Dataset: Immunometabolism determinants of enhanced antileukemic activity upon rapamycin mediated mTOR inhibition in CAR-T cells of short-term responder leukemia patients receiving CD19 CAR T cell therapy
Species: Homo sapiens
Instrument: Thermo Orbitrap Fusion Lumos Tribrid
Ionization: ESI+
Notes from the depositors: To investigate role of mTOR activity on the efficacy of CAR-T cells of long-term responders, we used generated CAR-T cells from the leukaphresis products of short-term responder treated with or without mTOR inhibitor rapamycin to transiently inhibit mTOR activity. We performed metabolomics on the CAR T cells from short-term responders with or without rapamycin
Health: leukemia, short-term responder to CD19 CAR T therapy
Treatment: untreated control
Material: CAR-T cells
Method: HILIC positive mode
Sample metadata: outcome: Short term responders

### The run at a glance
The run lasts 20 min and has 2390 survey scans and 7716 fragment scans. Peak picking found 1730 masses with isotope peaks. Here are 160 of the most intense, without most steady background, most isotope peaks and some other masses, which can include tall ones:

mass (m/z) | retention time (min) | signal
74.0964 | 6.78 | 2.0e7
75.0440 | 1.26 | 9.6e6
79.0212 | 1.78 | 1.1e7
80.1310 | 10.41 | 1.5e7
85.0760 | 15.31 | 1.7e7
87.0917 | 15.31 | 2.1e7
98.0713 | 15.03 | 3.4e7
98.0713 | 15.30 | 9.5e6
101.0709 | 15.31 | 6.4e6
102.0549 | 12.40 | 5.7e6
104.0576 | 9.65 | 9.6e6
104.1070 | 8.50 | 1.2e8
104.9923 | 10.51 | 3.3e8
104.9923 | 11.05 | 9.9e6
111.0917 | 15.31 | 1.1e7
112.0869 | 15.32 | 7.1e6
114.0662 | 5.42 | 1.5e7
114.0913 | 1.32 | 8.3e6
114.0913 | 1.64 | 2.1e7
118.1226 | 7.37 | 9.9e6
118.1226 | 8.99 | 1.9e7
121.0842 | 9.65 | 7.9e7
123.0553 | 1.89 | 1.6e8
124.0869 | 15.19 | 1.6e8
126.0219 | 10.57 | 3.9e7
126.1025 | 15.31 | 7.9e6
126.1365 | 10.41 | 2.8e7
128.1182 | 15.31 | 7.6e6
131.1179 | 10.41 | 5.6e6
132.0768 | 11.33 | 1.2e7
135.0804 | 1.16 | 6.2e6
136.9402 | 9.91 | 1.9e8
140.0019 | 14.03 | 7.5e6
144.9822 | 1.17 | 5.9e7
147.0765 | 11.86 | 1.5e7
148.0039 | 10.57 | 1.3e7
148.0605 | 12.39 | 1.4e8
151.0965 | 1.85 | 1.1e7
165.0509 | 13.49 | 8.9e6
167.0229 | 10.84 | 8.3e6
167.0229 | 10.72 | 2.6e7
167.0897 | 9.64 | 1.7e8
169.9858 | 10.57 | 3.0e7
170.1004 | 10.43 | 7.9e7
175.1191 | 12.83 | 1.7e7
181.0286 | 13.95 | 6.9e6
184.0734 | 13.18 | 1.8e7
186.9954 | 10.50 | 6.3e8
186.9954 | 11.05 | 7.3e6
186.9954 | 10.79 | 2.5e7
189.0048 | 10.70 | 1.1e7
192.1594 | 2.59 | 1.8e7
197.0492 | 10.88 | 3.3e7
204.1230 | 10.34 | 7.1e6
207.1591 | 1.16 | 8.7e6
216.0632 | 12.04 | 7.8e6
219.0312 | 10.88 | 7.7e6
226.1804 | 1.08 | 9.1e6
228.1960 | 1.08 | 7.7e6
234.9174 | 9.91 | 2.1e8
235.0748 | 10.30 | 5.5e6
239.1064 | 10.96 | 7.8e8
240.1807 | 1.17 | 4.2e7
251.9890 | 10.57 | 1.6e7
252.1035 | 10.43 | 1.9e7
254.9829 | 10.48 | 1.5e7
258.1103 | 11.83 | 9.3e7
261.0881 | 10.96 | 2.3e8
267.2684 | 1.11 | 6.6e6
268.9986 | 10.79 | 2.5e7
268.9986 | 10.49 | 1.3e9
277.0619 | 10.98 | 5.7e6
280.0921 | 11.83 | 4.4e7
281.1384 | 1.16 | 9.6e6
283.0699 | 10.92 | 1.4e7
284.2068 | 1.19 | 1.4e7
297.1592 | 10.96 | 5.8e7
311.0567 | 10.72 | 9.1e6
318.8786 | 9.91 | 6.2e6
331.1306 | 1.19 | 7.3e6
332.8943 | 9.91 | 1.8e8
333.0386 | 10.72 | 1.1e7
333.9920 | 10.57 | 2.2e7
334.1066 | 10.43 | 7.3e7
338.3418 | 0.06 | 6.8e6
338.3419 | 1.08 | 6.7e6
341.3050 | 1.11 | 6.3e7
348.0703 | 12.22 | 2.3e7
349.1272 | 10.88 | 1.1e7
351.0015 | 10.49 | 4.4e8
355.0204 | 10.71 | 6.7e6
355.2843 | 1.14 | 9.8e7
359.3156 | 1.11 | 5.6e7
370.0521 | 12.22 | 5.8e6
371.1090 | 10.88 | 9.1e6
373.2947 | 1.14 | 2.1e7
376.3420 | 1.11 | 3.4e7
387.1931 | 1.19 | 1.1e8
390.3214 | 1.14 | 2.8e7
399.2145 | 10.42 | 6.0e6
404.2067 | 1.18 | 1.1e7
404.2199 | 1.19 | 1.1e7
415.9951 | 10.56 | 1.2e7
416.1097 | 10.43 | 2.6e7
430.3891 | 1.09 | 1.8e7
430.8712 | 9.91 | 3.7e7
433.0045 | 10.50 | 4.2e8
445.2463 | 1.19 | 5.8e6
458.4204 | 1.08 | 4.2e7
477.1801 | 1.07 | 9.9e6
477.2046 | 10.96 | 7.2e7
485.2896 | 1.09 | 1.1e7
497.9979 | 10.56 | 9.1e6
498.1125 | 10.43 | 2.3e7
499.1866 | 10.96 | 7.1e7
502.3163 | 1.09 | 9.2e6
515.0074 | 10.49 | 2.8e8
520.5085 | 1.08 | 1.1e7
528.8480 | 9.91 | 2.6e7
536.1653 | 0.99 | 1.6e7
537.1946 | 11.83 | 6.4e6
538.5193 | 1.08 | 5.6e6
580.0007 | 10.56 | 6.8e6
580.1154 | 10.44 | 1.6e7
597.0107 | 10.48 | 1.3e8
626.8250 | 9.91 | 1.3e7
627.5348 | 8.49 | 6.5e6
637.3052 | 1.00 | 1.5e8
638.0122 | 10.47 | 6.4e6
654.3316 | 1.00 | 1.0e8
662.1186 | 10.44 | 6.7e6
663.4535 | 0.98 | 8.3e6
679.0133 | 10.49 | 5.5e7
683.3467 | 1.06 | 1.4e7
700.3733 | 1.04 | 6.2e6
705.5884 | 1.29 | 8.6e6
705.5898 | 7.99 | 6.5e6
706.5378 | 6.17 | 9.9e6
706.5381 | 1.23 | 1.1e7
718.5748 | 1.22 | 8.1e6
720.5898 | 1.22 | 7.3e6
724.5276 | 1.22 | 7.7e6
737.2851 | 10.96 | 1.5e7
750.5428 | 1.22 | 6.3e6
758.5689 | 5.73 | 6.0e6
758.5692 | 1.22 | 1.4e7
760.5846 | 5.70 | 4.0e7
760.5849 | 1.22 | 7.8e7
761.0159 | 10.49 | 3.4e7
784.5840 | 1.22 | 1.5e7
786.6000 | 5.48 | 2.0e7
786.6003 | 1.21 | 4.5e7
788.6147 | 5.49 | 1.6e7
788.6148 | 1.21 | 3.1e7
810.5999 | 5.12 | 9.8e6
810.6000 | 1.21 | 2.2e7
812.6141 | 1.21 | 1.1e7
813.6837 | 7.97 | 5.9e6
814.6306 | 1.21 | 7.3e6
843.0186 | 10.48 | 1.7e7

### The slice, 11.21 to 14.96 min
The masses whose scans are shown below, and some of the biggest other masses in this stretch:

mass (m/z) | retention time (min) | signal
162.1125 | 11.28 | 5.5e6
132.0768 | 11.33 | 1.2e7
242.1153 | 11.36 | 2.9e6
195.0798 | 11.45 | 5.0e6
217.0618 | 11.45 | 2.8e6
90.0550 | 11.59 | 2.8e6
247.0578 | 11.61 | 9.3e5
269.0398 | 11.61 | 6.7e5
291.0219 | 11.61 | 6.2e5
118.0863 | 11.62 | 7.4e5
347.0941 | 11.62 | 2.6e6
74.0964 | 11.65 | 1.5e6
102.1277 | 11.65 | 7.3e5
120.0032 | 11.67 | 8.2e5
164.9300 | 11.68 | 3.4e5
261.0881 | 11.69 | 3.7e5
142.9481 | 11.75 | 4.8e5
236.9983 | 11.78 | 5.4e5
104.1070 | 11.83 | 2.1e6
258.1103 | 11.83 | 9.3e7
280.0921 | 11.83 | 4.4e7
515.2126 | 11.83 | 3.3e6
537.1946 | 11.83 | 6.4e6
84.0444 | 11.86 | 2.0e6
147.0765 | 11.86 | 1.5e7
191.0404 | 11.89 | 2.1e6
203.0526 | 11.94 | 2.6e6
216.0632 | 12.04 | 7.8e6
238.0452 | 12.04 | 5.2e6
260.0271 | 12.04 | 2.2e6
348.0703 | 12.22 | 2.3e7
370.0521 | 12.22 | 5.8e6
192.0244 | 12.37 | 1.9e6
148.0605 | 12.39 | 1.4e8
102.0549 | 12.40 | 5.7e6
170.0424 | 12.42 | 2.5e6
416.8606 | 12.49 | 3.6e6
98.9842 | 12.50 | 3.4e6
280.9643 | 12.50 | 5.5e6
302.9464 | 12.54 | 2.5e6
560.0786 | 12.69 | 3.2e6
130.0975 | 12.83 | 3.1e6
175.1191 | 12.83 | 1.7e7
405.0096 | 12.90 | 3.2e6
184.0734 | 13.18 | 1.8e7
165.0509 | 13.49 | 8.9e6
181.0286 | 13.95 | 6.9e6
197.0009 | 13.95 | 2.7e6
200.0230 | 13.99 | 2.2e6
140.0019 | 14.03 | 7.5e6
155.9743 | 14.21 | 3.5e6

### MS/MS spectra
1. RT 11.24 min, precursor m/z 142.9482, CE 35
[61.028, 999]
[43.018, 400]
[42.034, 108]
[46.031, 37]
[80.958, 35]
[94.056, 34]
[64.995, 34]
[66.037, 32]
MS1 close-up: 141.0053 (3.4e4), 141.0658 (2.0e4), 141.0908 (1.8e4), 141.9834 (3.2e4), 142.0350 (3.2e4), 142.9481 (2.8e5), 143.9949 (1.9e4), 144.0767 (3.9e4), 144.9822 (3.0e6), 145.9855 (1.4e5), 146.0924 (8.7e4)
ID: No confident formula. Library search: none.

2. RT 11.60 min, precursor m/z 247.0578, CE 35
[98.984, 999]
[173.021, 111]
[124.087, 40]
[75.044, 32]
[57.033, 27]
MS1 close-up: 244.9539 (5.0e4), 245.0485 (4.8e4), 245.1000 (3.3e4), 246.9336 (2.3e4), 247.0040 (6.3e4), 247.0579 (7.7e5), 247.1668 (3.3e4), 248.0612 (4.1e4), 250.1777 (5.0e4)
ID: Likely glycero-3-phospho-(1'-glycerol), O=P(O)(OCC(O)CO)OCC(O)CO (C6H15O8P, [M+H]+).
Fragment ions: 98.984 = H4O4P+ loss of C6H12O4; 173.021 = C3H10O6P+ loss of C3H6O2
Candidates for C6H15O8P [M+H]+, with the chance of each: glycero-3-phospho-(1'-glycerol), O=P(O)(OCC(O)CO)OCC(O)CO 0.72; O=P(O)(OCC(O)CO)OC(CO)CO 0.04; none of these 0.24

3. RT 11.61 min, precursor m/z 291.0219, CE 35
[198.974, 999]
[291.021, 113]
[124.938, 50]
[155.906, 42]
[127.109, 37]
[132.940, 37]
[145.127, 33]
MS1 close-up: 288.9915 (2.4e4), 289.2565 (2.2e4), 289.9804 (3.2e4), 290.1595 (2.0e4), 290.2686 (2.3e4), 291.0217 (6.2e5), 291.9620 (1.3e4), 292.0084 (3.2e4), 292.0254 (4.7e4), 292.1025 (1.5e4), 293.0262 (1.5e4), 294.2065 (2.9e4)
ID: Appears at about the same time as scan 2, and together they fit one molecule, C6H15O8P, as [M+H]+ there and [M+2Na-H]+ here. Without that clue: Likely inorganic or metal-containing ion.

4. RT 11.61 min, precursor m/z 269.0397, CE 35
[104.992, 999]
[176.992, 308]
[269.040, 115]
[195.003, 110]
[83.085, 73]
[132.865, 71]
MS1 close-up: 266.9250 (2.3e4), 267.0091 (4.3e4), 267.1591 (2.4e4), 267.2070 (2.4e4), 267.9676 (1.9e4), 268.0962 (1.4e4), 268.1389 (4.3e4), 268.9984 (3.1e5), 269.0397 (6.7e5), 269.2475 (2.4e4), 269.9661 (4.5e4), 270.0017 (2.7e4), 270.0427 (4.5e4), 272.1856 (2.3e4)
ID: Appears at about the same time as scan 2, and the two masses fit one molecule, C6H15O8P, as [M+H]+ there and [M+Na]+ here. That would make the ion C6H15NaO8P+.

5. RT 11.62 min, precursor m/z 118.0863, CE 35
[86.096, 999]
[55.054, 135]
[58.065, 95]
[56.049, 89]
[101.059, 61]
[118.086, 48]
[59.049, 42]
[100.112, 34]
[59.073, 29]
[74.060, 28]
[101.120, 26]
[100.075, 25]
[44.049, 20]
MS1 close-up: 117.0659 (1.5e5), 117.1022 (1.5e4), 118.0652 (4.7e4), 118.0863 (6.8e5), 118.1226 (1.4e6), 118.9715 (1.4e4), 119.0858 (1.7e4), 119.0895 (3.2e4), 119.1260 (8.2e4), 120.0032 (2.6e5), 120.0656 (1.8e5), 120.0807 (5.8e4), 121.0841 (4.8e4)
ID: Ion formula C5H12NO2+; adduct and structure open. The spectrum may be mixed.

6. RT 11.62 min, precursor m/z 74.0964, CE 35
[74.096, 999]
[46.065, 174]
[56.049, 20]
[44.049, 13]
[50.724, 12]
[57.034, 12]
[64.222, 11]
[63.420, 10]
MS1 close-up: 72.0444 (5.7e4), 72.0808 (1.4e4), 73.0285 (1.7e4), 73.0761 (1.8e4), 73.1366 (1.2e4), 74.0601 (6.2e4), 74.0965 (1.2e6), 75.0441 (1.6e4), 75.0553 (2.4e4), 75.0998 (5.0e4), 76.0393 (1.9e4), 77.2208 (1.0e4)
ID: Ion formula C4H12N+; adduct and structure open. Possibly formed in the source.
Fragment ions: 44.049 = C2H6N+ loss of C2H6; 46.065 = C2H8N+ loss of C2H4; 74.096 = C4H12N+ (precursor)

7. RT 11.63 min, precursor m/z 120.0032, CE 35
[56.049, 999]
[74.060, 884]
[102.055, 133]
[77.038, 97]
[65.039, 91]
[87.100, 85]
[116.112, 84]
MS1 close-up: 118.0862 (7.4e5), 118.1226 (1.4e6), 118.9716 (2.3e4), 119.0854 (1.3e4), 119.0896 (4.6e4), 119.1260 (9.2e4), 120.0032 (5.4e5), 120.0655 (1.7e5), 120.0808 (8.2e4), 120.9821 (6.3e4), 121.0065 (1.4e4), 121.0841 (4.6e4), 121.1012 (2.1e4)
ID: No confident formula. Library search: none.

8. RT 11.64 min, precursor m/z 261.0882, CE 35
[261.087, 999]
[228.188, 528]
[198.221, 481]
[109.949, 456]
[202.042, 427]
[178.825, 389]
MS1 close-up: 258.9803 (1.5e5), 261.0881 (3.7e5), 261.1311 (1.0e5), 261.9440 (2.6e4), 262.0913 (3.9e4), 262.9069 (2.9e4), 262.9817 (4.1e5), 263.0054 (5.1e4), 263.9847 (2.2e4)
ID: Ion formula C8H18N2NaO4S+; adduct and structure open. This ion alone may not settle the call. Much of the strong signal is not assigned to this ion.

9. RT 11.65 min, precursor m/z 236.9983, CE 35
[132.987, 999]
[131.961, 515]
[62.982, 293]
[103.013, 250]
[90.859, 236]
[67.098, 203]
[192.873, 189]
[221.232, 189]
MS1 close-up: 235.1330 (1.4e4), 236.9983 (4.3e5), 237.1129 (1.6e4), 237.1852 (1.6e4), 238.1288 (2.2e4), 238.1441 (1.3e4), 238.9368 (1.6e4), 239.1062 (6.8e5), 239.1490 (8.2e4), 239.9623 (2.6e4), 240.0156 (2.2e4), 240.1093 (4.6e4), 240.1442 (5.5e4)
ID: Likely inorganic or metal-containing ion.

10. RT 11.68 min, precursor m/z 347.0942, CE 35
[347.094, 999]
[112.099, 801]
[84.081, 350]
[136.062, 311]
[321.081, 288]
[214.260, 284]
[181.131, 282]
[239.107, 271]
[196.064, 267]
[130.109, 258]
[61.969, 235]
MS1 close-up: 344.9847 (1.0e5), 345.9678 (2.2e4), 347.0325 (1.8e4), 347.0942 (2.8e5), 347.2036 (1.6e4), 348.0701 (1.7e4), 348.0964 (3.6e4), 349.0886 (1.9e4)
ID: Ion C10H23N2O7S2+, likely [M+H]+ of C10H22N2O7S2; structure open. A better scan would help confirm this.
Fragment ions: 84.081 = C5H10N+; 136.062 = C7H8N2O+•; 196.064 = C6H14NO4S+ loss of C4H9NO3S; 347.094 = C10H23N2O7S2+ (precursor)
Candidates for C10H22N2O7S2 [M+H]+, with the chance of each: O=S(=O)(O)CCOCCN1CCN(CCS(=O)(=O)O)CC1 (in silico) 0.19; O=S(=O)(O)CCOS(=O)(=O)CCN1CCN(CCO)CC1 0.05; none of these 0.76

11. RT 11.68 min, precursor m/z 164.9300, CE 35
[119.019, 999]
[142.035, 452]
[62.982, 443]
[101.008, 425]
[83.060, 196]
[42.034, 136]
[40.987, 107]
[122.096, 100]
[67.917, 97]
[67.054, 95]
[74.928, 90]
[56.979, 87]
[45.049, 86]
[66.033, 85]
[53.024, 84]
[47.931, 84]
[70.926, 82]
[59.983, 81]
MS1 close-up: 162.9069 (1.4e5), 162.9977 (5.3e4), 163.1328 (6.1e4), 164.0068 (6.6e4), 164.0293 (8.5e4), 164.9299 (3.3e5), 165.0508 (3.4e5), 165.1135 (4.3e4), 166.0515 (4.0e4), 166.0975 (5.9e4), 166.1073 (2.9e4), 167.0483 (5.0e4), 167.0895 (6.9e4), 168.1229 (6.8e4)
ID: No confident formula. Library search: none. The spectrum may be mixed.

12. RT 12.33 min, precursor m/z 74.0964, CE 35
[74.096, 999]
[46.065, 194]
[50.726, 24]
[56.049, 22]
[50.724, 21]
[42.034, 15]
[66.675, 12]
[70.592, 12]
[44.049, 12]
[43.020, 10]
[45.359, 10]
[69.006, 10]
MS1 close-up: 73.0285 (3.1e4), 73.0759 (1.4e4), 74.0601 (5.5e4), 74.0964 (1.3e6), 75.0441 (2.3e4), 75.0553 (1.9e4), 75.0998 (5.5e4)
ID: Ion formula C4H12N+; adduct and structure open. Possibly formed in the source.
Fragment ions: 44.049 = C2H6N+ loss of C2H6; 46.065 = C2H8N+ loss of C2H4; 74.096 = C4H12N+ (precursor)

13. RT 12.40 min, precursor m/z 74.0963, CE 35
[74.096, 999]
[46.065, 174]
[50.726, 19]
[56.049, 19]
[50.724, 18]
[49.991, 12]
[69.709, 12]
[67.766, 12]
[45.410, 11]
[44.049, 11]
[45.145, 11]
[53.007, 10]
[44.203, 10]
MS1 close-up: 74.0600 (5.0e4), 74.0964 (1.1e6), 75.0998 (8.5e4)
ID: Ion formula C4H12N+; adduct and structure open. Possibly formed in the source.
Fragment ions: 44.049 = C2H6N+ loss of C2H6; 46.065 = C2H8N+ loss of C2H4; 74.096 = C4H12N+ (precursor)

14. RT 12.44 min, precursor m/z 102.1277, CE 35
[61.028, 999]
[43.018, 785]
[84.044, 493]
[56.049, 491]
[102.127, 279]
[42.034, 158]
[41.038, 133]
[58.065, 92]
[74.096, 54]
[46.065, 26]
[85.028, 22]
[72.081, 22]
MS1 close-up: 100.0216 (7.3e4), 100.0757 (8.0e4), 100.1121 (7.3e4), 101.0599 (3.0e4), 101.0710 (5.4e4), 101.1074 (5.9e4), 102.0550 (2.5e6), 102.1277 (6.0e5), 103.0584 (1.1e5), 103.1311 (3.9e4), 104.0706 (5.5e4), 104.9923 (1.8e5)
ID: Ion formula C6H16N+; adduct and structure open. Much of the strong signal is not assigned to this ion. The spectrum may be mixed.

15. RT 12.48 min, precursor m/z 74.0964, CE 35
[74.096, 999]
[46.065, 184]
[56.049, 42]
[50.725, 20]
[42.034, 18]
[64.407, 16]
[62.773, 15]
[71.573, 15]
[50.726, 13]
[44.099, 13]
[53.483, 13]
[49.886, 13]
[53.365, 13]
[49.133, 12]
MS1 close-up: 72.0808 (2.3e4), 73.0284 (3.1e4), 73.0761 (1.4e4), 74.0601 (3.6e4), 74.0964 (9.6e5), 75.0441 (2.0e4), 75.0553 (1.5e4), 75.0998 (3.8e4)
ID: Ion formula C4H12N+; adduct and structure open. Class: Organonitrogen compounds. Possibly formed in the source.
Fragment ions: 46.065 = C2H8N+ loss of C2H4; 74.096 = C4H12N+ (precursor)

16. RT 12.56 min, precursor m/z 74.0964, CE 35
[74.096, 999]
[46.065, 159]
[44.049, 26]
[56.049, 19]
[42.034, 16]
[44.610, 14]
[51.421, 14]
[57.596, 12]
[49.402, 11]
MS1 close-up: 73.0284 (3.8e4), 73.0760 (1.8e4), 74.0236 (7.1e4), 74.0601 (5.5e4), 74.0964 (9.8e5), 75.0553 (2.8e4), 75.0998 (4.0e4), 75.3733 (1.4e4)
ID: Ion formula C4H12N+; adduct and structure open. Possibly formed in the source.
Fragment ions: 44.049 = C2H6N+ loss of C2H6; 46.065 = C2H8N+ loss of C2H4; 74.096 = C4H12N+ (precursor)

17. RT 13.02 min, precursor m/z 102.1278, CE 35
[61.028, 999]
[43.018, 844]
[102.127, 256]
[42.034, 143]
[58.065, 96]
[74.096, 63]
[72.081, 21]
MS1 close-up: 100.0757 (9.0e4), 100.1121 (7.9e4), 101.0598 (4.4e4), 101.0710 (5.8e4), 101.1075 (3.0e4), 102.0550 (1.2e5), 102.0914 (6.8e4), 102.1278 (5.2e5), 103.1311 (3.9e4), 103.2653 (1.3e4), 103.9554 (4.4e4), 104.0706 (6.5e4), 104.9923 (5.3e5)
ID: Ion formula C6H16N+; adduct and structure open. Much of the strong signal is not assigned to this ion.

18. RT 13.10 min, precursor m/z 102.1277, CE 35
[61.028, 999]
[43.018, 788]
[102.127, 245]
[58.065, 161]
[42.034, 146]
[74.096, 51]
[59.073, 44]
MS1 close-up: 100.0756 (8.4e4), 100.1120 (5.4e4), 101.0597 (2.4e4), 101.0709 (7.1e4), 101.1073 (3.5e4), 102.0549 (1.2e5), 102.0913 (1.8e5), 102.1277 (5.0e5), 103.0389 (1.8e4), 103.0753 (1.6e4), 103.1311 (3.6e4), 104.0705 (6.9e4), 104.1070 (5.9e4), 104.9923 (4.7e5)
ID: Ion formula C6H16N+; adduct and structure open. Much of the strong signal is not assigned to this ion.

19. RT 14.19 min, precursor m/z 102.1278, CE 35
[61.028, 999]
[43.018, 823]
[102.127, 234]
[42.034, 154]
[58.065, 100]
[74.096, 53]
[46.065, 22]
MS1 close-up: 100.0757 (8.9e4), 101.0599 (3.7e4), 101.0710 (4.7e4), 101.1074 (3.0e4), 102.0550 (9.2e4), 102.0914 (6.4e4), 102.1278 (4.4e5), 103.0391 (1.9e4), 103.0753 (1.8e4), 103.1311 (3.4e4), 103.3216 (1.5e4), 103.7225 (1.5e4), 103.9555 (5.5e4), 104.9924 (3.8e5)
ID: Ion formula C6H16N+; adduct and structure open. Much of the strong signal is not assigned to this ion.

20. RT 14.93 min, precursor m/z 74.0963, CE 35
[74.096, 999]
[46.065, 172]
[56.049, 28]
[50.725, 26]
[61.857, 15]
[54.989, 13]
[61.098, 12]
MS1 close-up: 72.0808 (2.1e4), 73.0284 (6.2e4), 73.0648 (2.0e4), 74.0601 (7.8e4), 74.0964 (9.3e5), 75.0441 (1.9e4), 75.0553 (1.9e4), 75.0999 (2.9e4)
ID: Ion formula C4H12N+; adduct and structure open. Possibly formed in the source.
Fragment ions: 46.065 = C2H8N+ loss of C2H4; 74.096 = C4H12N+ (precursor)

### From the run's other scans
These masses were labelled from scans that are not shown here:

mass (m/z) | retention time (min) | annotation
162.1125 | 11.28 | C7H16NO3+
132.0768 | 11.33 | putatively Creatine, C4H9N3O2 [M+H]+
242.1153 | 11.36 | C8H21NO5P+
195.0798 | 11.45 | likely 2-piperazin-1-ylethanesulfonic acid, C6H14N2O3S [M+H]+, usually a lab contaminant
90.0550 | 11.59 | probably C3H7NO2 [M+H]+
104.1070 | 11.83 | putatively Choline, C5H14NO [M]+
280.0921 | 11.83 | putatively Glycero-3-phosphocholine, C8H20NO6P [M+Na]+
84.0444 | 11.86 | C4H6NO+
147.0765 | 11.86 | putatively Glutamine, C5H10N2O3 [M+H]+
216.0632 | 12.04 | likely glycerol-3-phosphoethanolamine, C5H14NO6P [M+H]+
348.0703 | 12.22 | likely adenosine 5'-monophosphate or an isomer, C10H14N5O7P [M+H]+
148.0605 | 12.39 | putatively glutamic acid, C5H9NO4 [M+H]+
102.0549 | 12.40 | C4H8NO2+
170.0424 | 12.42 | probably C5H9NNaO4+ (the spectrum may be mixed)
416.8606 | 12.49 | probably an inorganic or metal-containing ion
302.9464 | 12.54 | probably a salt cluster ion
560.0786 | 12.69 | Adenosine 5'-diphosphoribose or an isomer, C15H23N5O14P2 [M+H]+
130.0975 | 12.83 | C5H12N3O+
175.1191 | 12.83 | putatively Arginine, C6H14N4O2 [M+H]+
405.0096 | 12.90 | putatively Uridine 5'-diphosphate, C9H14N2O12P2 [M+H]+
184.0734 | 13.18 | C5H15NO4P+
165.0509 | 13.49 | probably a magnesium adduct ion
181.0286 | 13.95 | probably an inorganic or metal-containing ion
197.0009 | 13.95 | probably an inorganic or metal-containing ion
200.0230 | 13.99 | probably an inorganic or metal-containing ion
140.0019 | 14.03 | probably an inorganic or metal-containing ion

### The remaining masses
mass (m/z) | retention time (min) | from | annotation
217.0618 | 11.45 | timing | probably [M+Na]+ of the molecule that gives 195.0798 (likely 2-piperazin-1-ylethanesulfonic acid), usually a lab contaminant
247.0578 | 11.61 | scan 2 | likely glycero-3-phospho-(1'-glycerol), C6H15O8P [M+H]+
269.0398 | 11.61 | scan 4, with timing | probably [M+Na]+ of the molecule that gives 247.0578 (likely glycero-3-phospho-(1'-glycerol))
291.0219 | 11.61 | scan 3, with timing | probably [M+2Na-H]+ of the molecule that gives 247.0578 (likely glycero-3-phospho-(1'-glycerol))
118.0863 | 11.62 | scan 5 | probably C5H12NO2+ (the spectrum may be mixed)
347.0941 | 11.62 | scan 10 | probably C10H22N2O7S2 [M+H]+
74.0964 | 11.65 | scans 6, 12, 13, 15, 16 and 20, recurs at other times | C4H12N+ (perhaps background, or a peak's tail)
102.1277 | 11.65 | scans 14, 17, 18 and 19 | probably C6H16N+ (the spectrum may be mixed)
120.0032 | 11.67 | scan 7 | no label
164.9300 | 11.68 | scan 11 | no label
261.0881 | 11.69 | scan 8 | probably C8H18N2NaO4S+ (the spectrum may be mixed)
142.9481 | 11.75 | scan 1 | no label
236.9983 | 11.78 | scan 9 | probably an inorganic or metal-containing ion
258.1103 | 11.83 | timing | probably [M+H]+ of the molecule that gives 280.0921 (putatively Glycero-3-phosphocholine)
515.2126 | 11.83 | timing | probably [2M+H]+ of the molecule that gives 280.0921 (putatively Glycero-3-phosphocholine)
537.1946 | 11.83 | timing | probably [2M+Na]+ of the molecule that gives 280.0921 (putatively Glycero-3-phosphocholine)
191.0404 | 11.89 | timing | probably [M+2Na-H]+ of the molecule that gives 147.0765 (putatively Glutamine)
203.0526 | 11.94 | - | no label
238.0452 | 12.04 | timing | probably [M+Na]+ of the molecule that gives 216.0632 (likely glycerol-3-phosphoethanolamine)
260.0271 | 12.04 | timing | probably [M+2Na-H]+ of the molecule that gives 216.0632 (likely glycerol-3-phosphoethanolamine)
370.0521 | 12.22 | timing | probably [M+Na]+ of the molecule that gives 348.0703 (likely adenosine 5'-monophosphate or an isomer)
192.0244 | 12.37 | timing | probably [M+2Na-H]+ of the molecule that gives 148.0605 (putatively glutamic acid)
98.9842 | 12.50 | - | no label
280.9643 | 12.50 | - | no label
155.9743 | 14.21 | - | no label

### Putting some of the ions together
- At 11.45 min, 2 masses probably come from one molecule, likely 2-piperazin-1-ylethanesulfonic acid (C6H14N2O3S), usually a lab contaminant: 195.0798 [M+H]+ and 217.0618 [M+Na]+.
- At 11.61 min, 3 masses probably come from one molecule, likely glycero-3-phospho-(1'-glycerol) (C6H15O8P): 247.0578 [M+H]+, 269.0398 [M+Na]+ and 291.0219 [M+2Na-H]+.
- At 11.83 min, 4 masses probably come from one molecule, putatively Glycero-3-phosphocholine (C8H20NO6P): 280.0921 [M+Na]+, 258.1103 [M+H]+, 515.2126 [2M+H]+ and 537.1946 [2M+Na]+.
- At 11.86 min, 2 masses probably come from one molecule, putatively Glutamine (C5H10N2O3): 147.0765 [M+H]+ and 191.0404 [M+2Na-H]+.
- At 12.04 min, 3 masses probably come from one molecule, likely glycerol-3-phosphoethanolamine (C5H14NO6P): 216.0632 [M+H]+, 238.0452 [M+Na]+ and 260.0271 [M+2Na-H]+.
- At 12.22 min, 2 masses probably come from one molecule, likely adenosine 5'-monophosphate or an isomer (C10H14N5O7P): 348.0703 [M+H]+ and 370.0521 [M+Na]+.
- At 12.39 min, 2 masses probably come from one molecule, putatively glutamic acid (C5H9NO4): 148.0605 [M+H]+ and 192.0244 [M+2Na-H]+.